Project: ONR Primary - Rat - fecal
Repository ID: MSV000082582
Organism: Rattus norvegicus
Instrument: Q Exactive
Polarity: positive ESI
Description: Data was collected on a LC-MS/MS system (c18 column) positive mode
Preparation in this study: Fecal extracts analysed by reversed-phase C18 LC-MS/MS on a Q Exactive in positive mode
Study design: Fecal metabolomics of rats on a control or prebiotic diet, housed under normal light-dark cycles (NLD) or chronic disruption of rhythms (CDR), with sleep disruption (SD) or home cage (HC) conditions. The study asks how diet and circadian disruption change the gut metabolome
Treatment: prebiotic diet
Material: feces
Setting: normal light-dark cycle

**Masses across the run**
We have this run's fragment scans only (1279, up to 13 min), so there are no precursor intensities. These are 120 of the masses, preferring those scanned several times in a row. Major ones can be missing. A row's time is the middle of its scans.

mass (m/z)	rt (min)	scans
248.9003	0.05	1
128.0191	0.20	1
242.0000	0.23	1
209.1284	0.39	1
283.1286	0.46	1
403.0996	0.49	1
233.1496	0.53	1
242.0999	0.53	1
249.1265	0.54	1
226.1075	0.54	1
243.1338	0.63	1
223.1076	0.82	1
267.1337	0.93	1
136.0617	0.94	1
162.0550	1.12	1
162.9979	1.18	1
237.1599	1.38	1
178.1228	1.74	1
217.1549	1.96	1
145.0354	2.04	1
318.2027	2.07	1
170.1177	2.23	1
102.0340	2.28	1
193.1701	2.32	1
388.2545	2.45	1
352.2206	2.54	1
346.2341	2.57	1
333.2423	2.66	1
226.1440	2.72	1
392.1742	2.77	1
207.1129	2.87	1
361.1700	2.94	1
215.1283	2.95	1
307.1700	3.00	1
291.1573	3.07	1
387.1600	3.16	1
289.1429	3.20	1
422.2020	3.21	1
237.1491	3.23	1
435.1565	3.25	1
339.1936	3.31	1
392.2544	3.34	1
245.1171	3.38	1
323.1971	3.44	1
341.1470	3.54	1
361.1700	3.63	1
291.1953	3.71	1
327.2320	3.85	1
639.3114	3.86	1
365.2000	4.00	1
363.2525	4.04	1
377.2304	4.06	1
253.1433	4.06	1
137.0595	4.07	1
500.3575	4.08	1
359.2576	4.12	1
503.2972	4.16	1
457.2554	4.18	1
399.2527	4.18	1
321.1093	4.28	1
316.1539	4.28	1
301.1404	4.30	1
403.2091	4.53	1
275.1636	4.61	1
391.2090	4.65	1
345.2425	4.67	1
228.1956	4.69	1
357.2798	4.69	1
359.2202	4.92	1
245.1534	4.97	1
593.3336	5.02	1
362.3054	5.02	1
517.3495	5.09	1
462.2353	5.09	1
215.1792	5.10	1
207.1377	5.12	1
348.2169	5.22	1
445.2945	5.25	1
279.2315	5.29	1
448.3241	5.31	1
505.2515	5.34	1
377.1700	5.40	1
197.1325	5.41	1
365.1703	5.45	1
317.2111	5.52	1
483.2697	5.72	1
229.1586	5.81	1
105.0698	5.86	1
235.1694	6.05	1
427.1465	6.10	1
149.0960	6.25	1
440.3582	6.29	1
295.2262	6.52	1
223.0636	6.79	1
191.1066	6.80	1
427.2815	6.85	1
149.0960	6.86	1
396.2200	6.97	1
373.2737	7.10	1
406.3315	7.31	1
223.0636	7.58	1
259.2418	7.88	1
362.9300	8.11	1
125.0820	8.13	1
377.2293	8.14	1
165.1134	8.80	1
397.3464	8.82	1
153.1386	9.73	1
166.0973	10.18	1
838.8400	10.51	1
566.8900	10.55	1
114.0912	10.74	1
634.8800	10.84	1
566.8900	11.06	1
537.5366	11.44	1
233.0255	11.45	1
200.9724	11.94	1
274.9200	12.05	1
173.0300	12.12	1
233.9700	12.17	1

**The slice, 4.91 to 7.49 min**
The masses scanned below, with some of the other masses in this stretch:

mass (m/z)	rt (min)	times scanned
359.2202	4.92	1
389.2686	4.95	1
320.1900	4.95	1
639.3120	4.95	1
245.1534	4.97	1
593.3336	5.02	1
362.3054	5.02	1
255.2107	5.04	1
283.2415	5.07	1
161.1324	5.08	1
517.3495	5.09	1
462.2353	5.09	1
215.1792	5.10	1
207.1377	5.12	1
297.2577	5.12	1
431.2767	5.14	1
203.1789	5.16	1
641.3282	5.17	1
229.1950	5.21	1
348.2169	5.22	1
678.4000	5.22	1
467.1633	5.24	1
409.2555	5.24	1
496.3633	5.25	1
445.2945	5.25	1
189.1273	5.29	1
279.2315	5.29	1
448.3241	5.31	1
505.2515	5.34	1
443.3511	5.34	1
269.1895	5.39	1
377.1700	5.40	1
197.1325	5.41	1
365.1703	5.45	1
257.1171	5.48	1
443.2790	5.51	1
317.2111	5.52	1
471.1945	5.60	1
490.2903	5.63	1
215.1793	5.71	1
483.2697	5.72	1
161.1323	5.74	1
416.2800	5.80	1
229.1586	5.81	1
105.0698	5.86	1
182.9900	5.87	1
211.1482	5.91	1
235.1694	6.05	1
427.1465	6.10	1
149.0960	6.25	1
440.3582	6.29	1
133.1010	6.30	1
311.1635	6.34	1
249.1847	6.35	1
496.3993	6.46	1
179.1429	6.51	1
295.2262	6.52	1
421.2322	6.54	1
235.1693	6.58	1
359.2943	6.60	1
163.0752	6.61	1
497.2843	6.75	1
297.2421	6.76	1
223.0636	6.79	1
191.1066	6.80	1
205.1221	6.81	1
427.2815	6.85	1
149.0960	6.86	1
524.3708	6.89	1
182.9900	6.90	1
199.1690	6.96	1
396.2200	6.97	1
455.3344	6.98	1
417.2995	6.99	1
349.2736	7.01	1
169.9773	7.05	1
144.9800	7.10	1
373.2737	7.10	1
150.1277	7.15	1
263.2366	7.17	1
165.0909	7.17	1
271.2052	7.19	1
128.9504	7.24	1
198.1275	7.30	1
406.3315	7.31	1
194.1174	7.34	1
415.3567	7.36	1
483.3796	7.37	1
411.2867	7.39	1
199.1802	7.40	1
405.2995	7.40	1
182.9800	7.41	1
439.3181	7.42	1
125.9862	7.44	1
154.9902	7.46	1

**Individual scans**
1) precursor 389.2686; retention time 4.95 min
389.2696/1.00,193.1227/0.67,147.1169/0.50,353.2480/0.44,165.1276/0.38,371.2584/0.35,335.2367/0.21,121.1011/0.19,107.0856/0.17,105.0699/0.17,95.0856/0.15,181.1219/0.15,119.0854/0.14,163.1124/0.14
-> Level 3: related to the [M+H-H2O]+ ion of ChenoDeoxyCholic acid, CC(CCC(=O)O)C1CCC2C3C(O)CC4CC(O)CCC4(C)C3CCC12C, with +O -H2 (+13.9793 Da). That gives C24H37O4+. The formula is firmer than the structure.
Peak formulas, by exact mass: 95.0856 C7H11+ | 105.0699 C8H9+ | 107.0856 C8H11+ | 119.0854 C9H11+ | 121.1011 C9H13+ | 147.1169 C11H15+ | 163.1124 C11H15O+ | 165.1276 C11H17O+ | 181.1219 C11H17O2+ | 193.1227 C12H17O2+ loss of C12H20O2 | 335.2367 C24H31O+ loss of 3 H2O | 353.2480 C24H33O2+ loss of 2 H2O | 371.2584 C24H35O3+ loss of H2O | 389.2696 precursor

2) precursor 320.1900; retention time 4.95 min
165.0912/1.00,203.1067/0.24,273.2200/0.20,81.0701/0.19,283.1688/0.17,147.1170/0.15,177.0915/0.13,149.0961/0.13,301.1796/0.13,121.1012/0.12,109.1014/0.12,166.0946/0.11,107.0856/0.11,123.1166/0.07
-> Fragments with one fitting formula: 147.1170 C11H15+, 123.1166 C9H15+, 121.1012 C9H13+, 109.1014 C8H13+, 107.0856 C8H11+, 81.0701 C6H9+. Formula: undetermined. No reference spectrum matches.

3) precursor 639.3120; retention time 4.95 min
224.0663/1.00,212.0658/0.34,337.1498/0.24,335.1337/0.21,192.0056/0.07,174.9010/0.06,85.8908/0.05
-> Tentative formulas, best first: C34H48NaO10+, score 0.29. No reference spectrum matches.

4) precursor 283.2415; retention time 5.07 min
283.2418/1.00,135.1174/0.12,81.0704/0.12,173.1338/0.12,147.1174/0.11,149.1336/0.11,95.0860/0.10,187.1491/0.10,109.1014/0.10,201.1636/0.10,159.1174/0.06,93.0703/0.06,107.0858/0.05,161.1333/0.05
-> Ion formula C21H31+; adduct and structure open. Confidence 0.95.
Peak formulas, by exact mass: 81.0704 C6H9+ | 93.0703 C7H9+ loss of C14H22 | 95.0860 C7H11+ loss of C14H20 | 107.0858 C8H11+ loss of C13H20 | 109.1014 C8H13+ loss of C13H18 | 135.1174 C10H15+ loss of C11H16 | 147.1174 C11H15+ loss of C10H16 | 149.1336 C11H17+ loss of C10H14 | 159.1174 C12H15+ loss of C9H16 | 161.1333 C12H17+ loss of C9H14 | 187.1491 C14H19+ loss of C7H12 | 201.1636 C15H21+ loss of C6H10 | 283.2418 precursor
Structure candidates for C21H34O2 [M+H-2H2O]+, most likely first: C=CC1CCC2C3C(O)CC4CC(O)CCC4(C)C3CCC12C, p=0.16 | C=CC1CCC2C3CCC4CC(O)CCC4(C)C3CC(O)C12C, p=0.09 | not listed, p=0.75

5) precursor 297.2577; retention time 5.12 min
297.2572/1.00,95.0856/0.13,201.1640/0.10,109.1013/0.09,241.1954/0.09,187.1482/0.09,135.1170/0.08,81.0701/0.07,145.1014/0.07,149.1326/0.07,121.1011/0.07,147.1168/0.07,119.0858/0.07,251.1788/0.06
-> Ion formula C22H33+; adduct and structure open. Confidence 0.94.
Peak formulas, by exact mass: 81.0701 C6H9+ | 95.0856 C7H11+ | 109.1013 C8H13+ loss of C14H20 | 119.0858 C9H11+ loss of C13H22 | 121.1011 C9H13+ loss of C13H20 | 135.1170 C10H15+ loss of C12H18 | 145.1014 C11H13+ loss of C11H20 | 147.1168 C11H15+ loss of C11H18 | 149.1326 C11H17+ loss of C11H16 | 187.1482 C14H19+ loss of C8H14 | 201.1640 C15H21+ loss of C7H12 | 241.1954 C18H25+ loss of C4H8 | 297.2572 precursor

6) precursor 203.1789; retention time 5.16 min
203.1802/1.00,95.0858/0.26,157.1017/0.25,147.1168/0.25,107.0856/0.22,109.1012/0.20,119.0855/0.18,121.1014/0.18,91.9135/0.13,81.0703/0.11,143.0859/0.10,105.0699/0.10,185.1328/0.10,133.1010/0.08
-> Ion formula C15H23+; adduct and structure open. Confidence 1.00.
Peak formulas, by exact mass: 81.0703 C6H9+ loss of C9H14 | 95.0858 C7H11+ loss of C8H12 | 105.0699 C8H9+ loss of C7H14 | 107.0856 C8H11+ loss of C7H12 | 109.1012 C8H13+ loss of C7H10 | 119.0855 C9H11+ loss of C6H12 | 121.1014 C9H13+ loss of C6H10 | 133.1010 C10H13+ loss of C5H10 | 147.1168 C11H15+ loss of C4H8 | 203.1802 precursor

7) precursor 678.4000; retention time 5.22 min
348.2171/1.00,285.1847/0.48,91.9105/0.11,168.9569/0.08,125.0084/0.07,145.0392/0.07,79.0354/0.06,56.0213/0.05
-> Likely formula C20H26O4 ([2M+NH4]+, ion C40H56NO8+). This ion alone may not settle the call. Confidence 0.92.
Peak formulas, by exact mass: 285.1847 C19H25O2+ | 348.2171 C20H30NO4+

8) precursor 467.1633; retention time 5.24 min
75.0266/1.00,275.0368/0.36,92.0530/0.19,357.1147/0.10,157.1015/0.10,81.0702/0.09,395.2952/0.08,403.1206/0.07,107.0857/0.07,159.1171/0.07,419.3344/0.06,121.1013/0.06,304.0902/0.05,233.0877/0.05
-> Fragments with one fitting formula: 159.1171 C12H15+, 157.1015 C12H13+, 121.1013 C9H13+, 107.0857 C8H11+, 81.0702 C6H9+. Formula: undetermined. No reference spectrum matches.

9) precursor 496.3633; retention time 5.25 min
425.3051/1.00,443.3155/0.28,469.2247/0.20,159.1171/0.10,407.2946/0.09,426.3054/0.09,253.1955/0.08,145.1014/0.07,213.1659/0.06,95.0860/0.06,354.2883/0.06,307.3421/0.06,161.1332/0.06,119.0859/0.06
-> Likely formula C28H46O6 ([M+NH4]+, ion C28H50NO6+). Confidence 0.92.
Peak formulas, by exact mass: 95.0860 C7H11+ | 119.0859 C9H11+ | 145.1014 C11H13+ | 159.1171 C12H15+ | 161.1332 C12H17+ | 253.1955 C19H25+ | 407.2946 C28H39O2+ | 425.3051 C28H41O3+ | 443.3155 C28H43O4+ loss of 2 H2O + NH3
Structure candidates for C28H46O6 [M+NH4]+, most likely first: CC(CC=CC(CO)CC(=O)O)C1CCC2C3C(O)CC4CC(O)CCC4(C)C3CC(O)C12C, p=0.17 | not listed, p=0.83

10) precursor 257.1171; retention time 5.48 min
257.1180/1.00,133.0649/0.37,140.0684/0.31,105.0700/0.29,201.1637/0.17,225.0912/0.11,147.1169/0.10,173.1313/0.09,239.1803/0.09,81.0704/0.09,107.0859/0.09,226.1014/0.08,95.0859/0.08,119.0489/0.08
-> Best ion formula, uncertain: C16H17O3+. Confidence 0.90.
Peak formulas, by exact mass: 81.0704 C6H9+ loss of C10H8O3 | 95.0859 C7H11+ loss of C9H6O3 | 105.0700 C8H9+ loss of C8H8O3 | 107.0859 C8H11+ loss of C8H6O3 | 119.0489 C8H7O+ loss of C8H10O2 | 133.0649 C9H9O+ loss of C7H8O2 | 225.0912 C15H13O2+ loss of CH4O | 257.1180 precursor

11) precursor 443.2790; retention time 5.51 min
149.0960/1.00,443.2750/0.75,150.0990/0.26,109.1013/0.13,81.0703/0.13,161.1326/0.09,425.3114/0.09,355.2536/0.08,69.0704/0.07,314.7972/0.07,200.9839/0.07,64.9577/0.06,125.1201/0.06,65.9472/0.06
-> Fragments with one fitting formula: 161.1326 C12H17+, 149.0960 C10H13O+, 109.1013 C8H13+, 81.0703 C6H9+, 69.0704 C5H9+. Formula: undetermined. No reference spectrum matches.

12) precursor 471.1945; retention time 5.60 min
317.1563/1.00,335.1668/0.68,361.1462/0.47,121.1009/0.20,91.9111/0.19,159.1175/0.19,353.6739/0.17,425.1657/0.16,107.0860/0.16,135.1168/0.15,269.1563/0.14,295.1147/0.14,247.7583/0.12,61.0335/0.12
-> Tentative formulas, best first: C25H31N2O5S+, score 0.65. Top candidate: [M+H]+ of C25H30N2O5S. Under C25H31N2O5S+: assigned product ions: 361.1462 C20H25O4S+, 335.1668 C19H27O3S+, 317.1563 C19H25O2S+, 295.1147 C19H19OS+, 269.1563 C15H25O2S+, 159.1175 C12H15+, 135.1168 C10H15+, 121.1009 C9H13+, 107.0860 C8H11+. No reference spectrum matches.

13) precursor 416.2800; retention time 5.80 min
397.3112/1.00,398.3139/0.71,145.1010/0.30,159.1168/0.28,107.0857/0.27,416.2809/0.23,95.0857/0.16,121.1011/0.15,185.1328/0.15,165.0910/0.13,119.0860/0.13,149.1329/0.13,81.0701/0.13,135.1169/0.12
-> Fragments with one fitting formula: 159.1168 C12H15+, 149.1329 C11H17+, 145.1010 C11H13+, 135.1169 C10H15+, 121.1011 C9H13+, 119.0860 C9H11+, 107.0857 C8H11+, 95.0857 C7H11+, 81.0701 C6H9+. Formula: undetermined. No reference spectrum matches.

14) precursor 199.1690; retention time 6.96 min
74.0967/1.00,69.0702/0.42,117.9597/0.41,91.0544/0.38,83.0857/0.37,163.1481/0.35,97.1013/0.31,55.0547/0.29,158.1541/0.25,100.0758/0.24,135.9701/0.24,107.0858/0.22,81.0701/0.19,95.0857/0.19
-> Likely formula C12H22O2 ([M+H]+, ion C12H23O2+). Confidence 0.91.
Peak formulas, by exact mass: 55.0547 C4H7+ loss of C8H16O2 | 69.0702 C5H9+ loss of C7H14O2 | 81.0701 C6H9+ loss of C6H14O2 | 83.0857 C6H11+ loss of C6H12O2 | 91.0544 C7H7+ | 95.0857 C7H11+ loss of C5H12O2 | 97.1013 C7H13+ loss of C5H10O2 | 107.0858 C8H11+ | 163.1481 C12H19+ loss of 2 H2O
Structure candidates for C12H22O2 [M+H]+, most likely first: Menthyl acetate, CC(=O)OC1CC(C)CCC1C(C)C, p=0.27 | Citronellyl acetate, CC(=O)OCCC(C)CCC=C(C)C, p=0.07 | not listed, p=0.66

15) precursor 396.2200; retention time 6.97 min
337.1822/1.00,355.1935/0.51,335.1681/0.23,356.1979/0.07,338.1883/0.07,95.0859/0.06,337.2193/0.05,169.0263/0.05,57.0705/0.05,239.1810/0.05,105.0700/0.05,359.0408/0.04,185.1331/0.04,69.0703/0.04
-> Tentative formulas, best first: C21H34NO4S+, score 0.75. Top candidate: [M+H]+ of C21H33NO4S. Under C21H34NO4S+: peaks explained: 355.1935 C19H31O4S+, 337.2193 C20H33O2S+, 337.1822 C19H29O3S+, 335.1681 C19H27O3S+, 185.1331 C14H17+, 105.0700 C8H9+, 95.0859 C7H11+, 69.0703 C5H9+, 57.0705 C4H9+. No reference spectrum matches.

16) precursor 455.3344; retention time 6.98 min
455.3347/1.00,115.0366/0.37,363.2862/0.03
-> Likely formula C24H48O6 ([M+Na]+, ion C24H48NaO6+). Confidence 1.00.
Peak formulas, by exact mass: 115.0366 C3H8NaO3+ | 363.2862 C21H40NaO3+ loss of C3H8O3 | 455.3347 precursor

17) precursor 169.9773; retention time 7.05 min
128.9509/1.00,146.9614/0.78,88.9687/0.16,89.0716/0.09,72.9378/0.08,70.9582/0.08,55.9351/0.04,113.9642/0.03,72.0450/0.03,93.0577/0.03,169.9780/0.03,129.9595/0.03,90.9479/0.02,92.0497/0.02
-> Likely inorganic or metal-containing ion. Confidence 0.80.

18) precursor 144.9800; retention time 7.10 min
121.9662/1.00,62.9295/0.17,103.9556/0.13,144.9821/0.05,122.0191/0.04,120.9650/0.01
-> Likely inorganic or metal-containing ion. Confidence 0.80.

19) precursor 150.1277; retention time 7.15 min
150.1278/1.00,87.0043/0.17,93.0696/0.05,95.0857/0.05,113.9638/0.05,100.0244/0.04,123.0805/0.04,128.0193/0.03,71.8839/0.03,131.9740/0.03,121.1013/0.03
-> Ion formula C10H16N+; adduct and structure open. A better scan would help confirm this.

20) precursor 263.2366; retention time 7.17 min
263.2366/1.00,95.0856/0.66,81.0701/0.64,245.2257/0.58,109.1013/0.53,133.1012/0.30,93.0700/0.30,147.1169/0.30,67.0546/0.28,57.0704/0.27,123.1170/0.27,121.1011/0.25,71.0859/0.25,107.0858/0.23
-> Ion formula C18H31O+; adduct and structure open. Confidence 1.00. Class: Fatty Acyls.
Peak formulas, by exact mass: 57.0704 C4H9+ | 67.0546 C5H7+ loss of C13H24O | 71.0859 C5H11+ loss of C13H20O | 81.0701 C6H9+ loss of C12H22O | 93.0700 C7H9+ loss of C11H22O | 95.0856 C7H11+ loss of C11H20O | 107.0858 C8H11+ loss of C10H20O | 109.1013 C8H13+ loss of C10H18O | 121.1011 C9H13+ loss of C9H18O | 123.1170 C9H15+ loss of C9H16O | 133.1012 C10H13+ loss of C8H18O | 147.1169 C11H15+ loss of C7H16O | 245.2257 C18H29+ loss of H2O | 263.2366 precursor

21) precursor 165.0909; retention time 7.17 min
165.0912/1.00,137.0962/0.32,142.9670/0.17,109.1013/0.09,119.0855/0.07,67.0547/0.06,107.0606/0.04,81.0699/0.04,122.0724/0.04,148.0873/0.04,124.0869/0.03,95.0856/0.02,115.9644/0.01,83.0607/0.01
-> Likely formula C10H12O2 ([M+H]+, ion C10H13O2+). Confidence 0.71.
Peak formulas, by exact mass: 67.0547 C5H7+ loss of C5H6O2 | 81.0699 C6H9+ loss of C4H4O2 | 95.0856 C7H11+ loss of C3H2O2 | 109.1013 C8H13+ loss of C2O2 | 119.0855 C9H11+ loss of CH2O2 | 122.0724 C8H10O+• | 137.0962 C9H13O+ loss of CO | 165.0912 precursor
Structure candidates for C10H12O2 [M+H]+, most likely first: Duroquinone, CC1=C(C)C(=O)C(C)=C(C)C1=O, p=0.36 | CC1=C2CCC(C)C=C2OC1=O, p=0.04 | not listed, p=0.60

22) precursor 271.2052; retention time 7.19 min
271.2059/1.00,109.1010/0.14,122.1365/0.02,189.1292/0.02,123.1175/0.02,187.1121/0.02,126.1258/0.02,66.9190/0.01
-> Best ion formula, uncertain: C19H27O+. Confidence 0.86.
Peak formulas, by exact mass: 109.1010 C8H13+ loss of C11H14O | 123.1175 C9H15+ loss of C10H12O | 187.1121 C13H15O+ loss of C6H12 | 271.2059 precursor
Structure candidates for C19H26O [M+H]+, most likely first: 4-ethenyl-4,8-dimethyl-1-phenylnona-1,7-dien-3-ol, C=CC(C)(CCC=C(C)C)C(O)C=Cc1ccccc1, p=0.07 | CCc1c(C)ccc2c1C(=O)CC1C(C)CCCC21C (in silico), p=0.06 | not listed, p=0.87

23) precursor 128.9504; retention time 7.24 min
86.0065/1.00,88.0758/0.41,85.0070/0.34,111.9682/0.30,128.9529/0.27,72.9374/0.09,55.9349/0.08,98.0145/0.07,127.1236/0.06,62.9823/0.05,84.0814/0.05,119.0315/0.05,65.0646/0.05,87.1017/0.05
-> Formula: undetermined. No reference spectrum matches.

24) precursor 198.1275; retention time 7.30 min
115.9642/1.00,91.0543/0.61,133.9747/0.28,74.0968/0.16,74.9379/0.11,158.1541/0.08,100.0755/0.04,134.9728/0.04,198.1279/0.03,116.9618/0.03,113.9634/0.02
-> Ion formula C14H16N+; adduct and structure open. Much of the strong signal is not assigned to this ion.

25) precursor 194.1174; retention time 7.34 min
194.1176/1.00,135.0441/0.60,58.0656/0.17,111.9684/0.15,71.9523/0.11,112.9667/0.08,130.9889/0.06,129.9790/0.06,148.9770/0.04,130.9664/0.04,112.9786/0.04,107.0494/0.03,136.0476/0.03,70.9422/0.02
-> Likely formula C11H16NO2 ([M]+, ion C11H16NO2+). Confidence 0.74.
Peak formulas, by exact mass: 58.0656 C3H8N+ loss of C8H8O2 | 107.0494 C7H7O+ loss of C4H9NO | 135.0441 C8H7O2+ loss of C3H9N | 194.1176 precursor
Structure candidates for C11H16NO2 [M]+, most likely first: (4-carboxyphenyl)methyl-trimethylazanium, C[N+](C)(C)Cc1ccc(C(=O)O)cc1, p=0.53 | not listed, p=0.47

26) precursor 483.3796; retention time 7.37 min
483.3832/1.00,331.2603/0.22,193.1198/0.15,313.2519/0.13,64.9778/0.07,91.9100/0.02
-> Best ion formula, uncertain: C30H52NaO3+. A better scan would help confirm this. Confidence 0.69.
Peak formulas, by exact mass: 193.1198 C10H18NaO2+ | 313.2519 C22H33O+ | 331.2603 C20H36NaO2+ loss of C10H16O | 483.3832 precursor

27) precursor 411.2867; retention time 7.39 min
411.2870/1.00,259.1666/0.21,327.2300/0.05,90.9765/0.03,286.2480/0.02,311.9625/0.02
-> Best ion formula, uncertain: C25H40NaO3+. Confidence 0.68.
Peak formulas, by exact mass: 259.1666 C15H24NaO2+ loss of C10H16O | 327.2300 C20H32NaO2+ loss of C5H8O | 411.2870 precursor

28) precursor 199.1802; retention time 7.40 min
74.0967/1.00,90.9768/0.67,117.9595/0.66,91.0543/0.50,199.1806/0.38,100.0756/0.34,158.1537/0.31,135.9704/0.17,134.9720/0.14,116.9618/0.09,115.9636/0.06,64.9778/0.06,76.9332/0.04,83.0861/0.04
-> Best ion formula, uncertain: C11H23N2O+. Confidence 0.61. Class: Organic carbonic acids and derivatives.
Peak formulas, by exact mass: 74.0967 C4H12N+ loss of C7H11NO | 83.0861 C6H11+ loss of C5H12N2O | 91.0543 C7H7+ | 100.0756 C5H10NO+ loss of C6H13N | 158.1537 C9H20NO+ loss of C2H3N | 199.1806 precursor

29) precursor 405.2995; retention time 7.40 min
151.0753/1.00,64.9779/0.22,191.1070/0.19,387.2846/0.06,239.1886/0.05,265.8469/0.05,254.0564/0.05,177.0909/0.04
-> [M+H]+ of C25H40O4; a weak lead is 11'-Carboxy-gamma-chromanol, Cc1c(O)cc2c(c1C)OC(C)(CCCC(C)CCCC(C)CCC(=O)O)CC2 or something close to it. Confidence 0.51.
Peak formulas, by exact mass: 151.0753 C9H11O2+ | 177.0909 C11H13O2+ | 191.1070 C12H15O2+
Structure candidates for C25H40O4 [M+H]+, most likely first: 11'-Carboxy-gamma-chromanol, Cc1c(O)cc2c(c1C)OC(C)(CCCC(C)CCCC(C)CCC(=O)O)CC2, p=0.42 | not listed, p=0.58

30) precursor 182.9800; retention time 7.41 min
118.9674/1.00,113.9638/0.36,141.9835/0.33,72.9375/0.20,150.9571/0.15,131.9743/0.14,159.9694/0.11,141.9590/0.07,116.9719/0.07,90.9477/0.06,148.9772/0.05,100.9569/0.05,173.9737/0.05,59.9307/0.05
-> Likely inorganic or metal-containing ion. Confidence 0.80.

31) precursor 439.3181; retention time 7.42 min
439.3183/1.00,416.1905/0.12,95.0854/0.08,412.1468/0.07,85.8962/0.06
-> Best ion formula, uncertain: C27H44NaO3+. A better scan would help confirm this.

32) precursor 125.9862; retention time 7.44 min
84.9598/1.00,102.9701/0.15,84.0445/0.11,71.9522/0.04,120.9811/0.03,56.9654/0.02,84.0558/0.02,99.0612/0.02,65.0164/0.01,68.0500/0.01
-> Reads as calcium adduct ion (CaC3H4NO2+). Confidence 0.65.

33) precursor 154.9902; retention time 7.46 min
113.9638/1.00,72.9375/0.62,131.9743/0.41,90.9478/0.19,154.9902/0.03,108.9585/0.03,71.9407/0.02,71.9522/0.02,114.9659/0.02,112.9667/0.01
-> Likely inorganic or metal-containing ion. Confidence 0.80.

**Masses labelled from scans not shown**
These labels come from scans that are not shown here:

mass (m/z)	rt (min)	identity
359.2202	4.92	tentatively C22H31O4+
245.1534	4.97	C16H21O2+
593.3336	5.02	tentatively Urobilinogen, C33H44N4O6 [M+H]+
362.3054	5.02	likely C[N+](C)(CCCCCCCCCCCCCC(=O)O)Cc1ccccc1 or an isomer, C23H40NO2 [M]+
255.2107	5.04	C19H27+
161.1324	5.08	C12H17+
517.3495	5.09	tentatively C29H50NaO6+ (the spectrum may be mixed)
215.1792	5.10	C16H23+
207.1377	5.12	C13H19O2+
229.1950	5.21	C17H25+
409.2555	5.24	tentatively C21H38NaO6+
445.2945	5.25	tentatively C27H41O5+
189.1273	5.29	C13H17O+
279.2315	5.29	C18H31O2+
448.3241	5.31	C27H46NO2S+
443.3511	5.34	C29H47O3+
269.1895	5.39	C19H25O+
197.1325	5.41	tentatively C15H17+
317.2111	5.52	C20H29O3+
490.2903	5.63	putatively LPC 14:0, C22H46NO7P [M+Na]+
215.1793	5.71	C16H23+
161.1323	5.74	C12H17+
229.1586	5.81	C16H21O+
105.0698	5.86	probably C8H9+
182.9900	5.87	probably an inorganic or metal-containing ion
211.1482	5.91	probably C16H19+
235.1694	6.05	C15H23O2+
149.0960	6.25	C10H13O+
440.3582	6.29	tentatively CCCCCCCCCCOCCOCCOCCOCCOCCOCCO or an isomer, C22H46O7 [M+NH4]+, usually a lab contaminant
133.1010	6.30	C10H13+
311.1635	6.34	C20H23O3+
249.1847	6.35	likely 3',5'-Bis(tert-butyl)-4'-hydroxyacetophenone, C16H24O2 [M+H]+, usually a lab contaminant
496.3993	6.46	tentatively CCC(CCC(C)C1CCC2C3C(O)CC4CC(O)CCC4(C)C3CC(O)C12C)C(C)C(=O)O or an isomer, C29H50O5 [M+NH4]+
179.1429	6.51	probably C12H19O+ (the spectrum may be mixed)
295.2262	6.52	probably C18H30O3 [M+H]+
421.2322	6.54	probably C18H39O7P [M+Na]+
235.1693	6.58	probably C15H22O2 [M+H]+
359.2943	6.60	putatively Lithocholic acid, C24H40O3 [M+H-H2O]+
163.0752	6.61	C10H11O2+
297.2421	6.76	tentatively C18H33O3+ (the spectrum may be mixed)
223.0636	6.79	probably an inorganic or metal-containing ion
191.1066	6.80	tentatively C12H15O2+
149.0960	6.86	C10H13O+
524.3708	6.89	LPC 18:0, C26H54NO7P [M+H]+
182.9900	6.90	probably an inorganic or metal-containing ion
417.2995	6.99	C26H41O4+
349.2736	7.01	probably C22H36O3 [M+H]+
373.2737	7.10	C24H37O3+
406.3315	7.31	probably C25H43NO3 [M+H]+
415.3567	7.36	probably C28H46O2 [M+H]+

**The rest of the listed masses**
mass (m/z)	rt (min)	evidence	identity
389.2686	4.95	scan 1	C24H37O4+
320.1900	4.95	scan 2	unknown
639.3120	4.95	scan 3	unknown
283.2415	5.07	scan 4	C21H31+
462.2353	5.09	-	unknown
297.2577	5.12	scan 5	C22H33+
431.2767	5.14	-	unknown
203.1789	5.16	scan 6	C15H23+
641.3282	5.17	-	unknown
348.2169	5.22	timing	probably [M+NH4]+ of the molecule that gives 678.4000 (C20H26O4)
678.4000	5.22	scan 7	probably C20H26O4 [2M+NH4]+
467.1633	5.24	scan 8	unknown
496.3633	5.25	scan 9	probably C28H46O6 [M+NH4]+
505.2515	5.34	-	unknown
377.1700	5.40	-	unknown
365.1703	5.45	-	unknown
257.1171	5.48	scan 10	tentatively C16H17O3+
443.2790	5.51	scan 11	unknown
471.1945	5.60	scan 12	unknown
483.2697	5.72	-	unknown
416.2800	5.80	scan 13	unknown
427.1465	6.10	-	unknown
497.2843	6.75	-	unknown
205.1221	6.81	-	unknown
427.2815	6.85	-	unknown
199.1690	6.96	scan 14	probably C12H22O2 [M+H]+
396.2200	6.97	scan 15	unknown
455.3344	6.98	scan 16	probably C24H48O6 [M+Na]+
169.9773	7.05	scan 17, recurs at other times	probably an inorganic or metal-containing ion (perhaps background, or a peak's tail)
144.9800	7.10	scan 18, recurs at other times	probably an inorganic or metal-containing ion (perhaps background, or a peak's tail)
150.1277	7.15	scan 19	probably C10H16N+
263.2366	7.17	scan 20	C18H31O+
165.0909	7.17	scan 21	probably C10H12O2 [M+H]+
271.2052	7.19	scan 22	tentatively C19H27O+
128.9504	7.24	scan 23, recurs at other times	unknown (perhaps background, or a peak's tail)
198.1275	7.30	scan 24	probably C14H16N+ (the spectrum may be mixed)
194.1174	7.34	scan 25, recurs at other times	probably C11H16NO2 [M]+ (perhaps background, or a peak's tail)
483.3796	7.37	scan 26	tentatively C30H52NaO3+
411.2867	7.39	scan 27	tentatively C25H40NaO3+
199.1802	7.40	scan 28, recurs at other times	tentatively C11H23N2O+ (perhaps background, or a peak's tail)
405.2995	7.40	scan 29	tentatively 11'-Carboxy-gamma-chromanol or an isomer, C25H40O4 [M+H]+
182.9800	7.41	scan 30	probably an inorganic or metal-containing ion
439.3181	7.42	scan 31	tentatively C27H44NaO3+
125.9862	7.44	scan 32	probably a calcium adduct ion
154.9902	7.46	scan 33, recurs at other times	probably an inorganic or metal-containing ion (perhaps background, or a peak's tail)

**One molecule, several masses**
- At 5.22 min, 2 masses probably come from one molecule, C20H26O4: 678.4000 [2M+NH4]+ and 348.2169 [M+NH4]+.